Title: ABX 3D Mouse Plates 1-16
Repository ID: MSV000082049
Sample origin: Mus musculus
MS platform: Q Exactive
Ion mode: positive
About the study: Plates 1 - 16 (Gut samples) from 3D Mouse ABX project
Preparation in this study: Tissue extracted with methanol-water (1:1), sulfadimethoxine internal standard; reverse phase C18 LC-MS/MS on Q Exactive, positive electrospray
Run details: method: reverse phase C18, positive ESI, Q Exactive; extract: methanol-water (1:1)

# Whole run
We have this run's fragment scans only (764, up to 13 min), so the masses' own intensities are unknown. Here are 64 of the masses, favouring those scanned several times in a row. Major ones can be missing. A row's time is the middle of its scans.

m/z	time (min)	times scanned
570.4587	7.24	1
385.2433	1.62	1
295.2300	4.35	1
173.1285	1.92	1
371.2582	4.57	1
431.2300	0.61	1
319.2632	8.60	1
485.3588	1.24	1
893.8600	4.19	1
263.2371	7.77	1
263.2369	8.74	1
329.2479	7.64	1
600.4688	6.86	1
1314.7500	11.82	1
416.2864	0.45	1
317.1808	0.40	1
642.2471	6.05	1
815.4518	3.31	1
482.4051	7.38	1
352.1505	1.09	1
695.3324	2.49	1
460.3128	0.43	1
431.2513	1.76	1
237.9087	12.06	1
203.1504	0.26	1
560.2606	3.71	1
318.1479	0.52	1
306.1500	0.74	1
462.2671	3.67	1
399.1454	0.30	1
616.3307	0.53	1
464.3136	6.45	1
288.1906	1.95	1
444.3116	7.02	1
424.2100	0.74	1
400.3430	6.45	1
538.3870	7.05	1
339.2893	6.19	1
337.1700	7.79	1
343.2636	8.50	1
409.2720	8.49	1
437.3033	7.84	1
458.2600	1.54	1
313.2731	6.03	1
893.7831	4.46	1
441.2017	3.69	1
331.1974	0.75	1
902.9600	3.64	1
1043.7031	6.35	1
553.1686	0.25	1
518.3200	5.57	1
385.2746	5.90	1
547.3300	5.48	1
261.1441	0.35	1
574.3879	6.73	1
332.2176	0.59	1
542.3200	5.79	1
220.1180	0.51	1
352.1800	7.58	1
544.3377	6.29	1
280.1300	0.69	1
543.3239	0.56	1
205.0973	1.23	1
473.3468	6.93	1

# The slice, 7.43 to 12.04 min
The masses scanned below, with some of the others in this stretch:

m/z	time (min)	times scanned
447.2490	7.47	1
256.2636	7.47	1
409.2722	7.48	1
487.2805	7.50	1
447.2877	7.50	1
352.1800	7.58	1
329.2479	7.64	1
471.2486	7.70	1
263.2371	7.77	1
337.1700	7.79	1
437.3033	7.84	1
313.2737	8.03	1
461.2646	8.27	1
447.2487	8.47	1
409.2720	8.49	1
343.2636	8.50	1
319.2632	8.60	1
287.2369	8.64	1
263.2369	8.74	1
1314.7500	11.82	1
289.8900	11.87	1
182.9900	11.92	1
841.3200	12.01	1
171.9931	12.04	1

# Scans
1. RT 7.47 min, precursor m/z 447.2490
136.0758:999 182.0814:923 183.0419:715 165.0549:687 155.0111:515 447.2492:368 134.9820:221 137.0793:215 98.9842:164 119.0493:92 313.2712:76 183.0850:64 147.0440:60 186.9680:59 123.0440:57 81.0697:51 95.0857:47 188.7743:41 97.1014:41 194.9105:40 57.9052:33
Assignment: C20H41NaO7P+; most likely C20H41O7P as [M+Na]+. No structure assigned. This scan alone may not settle the call. Confidence 0.76.
Assigned peaks: 447.2492 = precursor | 165.0549 = C9H9O3+ | 147.0440 = C9H7O2+ | 134.9820 = CH5NaO4P+ | 123.0440 = C7H7O2+ | 119.0493 = C8H7O+ | 97.1014 = C7H13+ | 95.0857 = C7H11+ | 81.0697 = C6H9+
Possible structures for C20H41O7P [M+Na]+ (probability): CCCCCCCCCCCCCCCC(=O)OCC(O)COP(=O)(O)OC, p=0.43 | other, p=0.57

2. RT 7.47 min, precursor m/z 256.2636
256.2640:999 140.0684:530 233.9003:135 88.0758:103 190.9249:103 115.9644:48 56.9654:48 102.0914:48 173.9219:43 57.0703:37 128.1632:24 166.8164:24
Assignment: Composition C16H34NO+; not identified further. This scan alone may not settle the call.

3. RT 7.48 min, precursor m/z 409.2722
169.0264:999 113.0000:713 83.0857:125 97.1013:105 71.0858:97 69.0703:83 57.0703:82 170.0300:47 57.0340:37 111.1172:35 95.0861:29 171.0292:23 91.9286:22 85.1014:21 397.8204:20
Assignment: C20H42O6P+; most likely C20H41O6P as [M+H]+. No structure assigned. Confidence 0.89.
Assigned peaks: 169.0264 = C4H10O5P+ | 113.0000 = CH6O4P+ | 97.1013 = C7H13+ | 83.0857 = C6H11+ | 71.0858 = C5H11+ | 69.0703 = C5H9+ | 57.0703 = C4H9+
Possible structures for C20H41O6P [M+H]+ (probability): CCCCCCCCCCCCCCCC1OCC(COP(=O)(O)OC)O1 (in silico), p=0.19 | other, p=0.81

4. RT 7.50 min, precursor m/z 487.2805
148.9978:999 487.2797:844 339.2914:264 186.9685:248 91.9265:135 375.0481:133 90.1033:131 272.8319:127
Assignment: Best ion formula, uncertain: C23H45NaO7P+. This scan alone may not settle the call.

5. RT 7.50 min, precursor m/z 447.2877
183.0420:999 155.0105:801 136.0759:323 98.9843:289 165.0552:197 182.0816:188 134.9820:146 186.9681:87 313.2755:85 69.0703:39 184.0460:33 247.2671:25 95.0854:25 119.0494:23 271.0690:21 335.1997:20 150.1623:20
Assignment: Best ion formula, uncertain: C28H40NaO3+. Another ion of the same compound would help confirm this. Confidence 0.75.
Assigned peaks: 183.0420 = C10H8NaO2+ | 165.0552 = C9H9O3+

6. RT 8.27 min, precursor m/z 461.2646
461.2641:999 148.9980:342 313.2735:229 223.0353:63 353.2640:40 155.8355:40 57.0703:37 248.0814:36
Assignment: Tentatively CCCCCCCCCCCCCCCC(=O)OCC(O)COP(=O)(O)OCC or a related isomer (C21H43O7P, [M+Na]+). Confidence 0.53. Likely class: Glycerophospholipids.
Assigned peaks: 461.2641 = precursor | 313.2735 = C19H37O3+ | 223.0353 = C5H13NaO6P+ | 148.9980 = C2H7NaO4P+ | 57.0703 = C4H9+

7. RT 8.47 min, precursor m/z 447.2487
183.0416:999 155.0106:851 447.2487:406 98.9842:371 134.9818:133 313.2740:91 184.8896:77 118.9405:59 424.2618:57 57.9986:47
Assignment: Tentatively CCCCCCCCCCCCCCCC(=O)OCC(O)COP(=O)(O)OC or a related isomer (C20H41O7P, [M+Na]+). Confidence 0.52. Likely class: Glycerophospholipids. This scan alone may not settle the call.
Assigned peaks: 447.2487 = precursor | 313.2740 = C19H37O3+ | 134.9818 = CH5NaO4P+

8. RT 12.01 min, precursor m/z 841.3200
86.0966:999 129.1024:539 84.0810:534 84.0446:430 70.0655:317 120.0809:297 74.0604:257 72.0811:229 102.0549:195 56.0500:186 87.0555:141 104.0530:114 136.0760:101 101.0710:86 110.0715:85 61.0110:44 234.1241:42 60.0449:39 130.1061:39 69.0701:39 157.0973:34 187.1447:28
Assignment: Small ions: 136.0760 C8H10NO+, 129.1024 C6H13N2O+, 120.0809 C8H10N+, 110.0715 C5H8N3+, 102.0549 C4H8NO2+, 101.0710 C4H9N2O+, 87.0555 C3H7N2O+, 86.0966 C5H12N+, 84.0810 C5H10N+, 84.0446 C4H6NO+, 74.0604 C3H8NO+, 72.0811 C4H10N+, 70.0655 C4H8N+, 56.0500 C3H6N+.

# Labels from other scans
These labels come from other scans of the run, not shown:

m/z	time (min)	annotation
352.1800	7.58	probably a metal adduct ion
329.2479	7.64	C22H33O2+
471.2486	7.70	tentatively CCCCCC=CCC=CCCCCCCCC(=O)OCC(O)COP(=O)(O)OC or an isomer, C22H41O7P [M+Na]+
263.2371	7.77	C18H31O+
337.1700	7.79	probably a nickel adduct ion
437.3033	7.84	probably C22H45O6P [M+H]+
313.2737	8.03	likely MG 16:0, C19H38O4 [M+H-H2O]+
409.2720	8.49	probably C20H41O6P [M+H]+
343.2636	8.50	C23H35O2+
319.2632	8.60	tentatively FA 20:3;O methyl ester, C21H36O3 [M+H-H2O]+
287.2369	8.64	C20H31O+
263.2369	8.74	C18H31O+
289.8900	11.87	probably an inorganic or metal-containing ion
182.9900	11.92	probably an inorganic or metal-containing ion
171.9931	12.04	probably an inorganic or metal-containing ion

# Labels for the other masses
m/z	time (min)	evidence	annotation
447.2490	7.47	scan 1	probably C20H41O7P [M+Na]+
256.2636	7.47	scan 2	probably C16H34NO+
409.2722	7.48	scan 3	probably C20H41O6P [M+H]+
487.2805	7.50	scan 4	tentatively C23H45NaO7P+
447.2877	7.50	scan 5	tentatively C28H40NaO3+
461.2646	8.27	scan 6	tentatively CCCCCCCCCCCCCCCC(=O)OCC(O)COP(=O)(O)OCC or an isomer, C21H43O7P [M+Na]+
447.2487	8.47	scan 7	tentatively CCCCCCCCCCCCCCCC(=O)OCC(O)COP(=O)(O)OC or an isomer, C20H41O7P [M+Na]+
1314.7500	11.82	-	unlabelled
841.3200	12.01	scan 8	unlabelled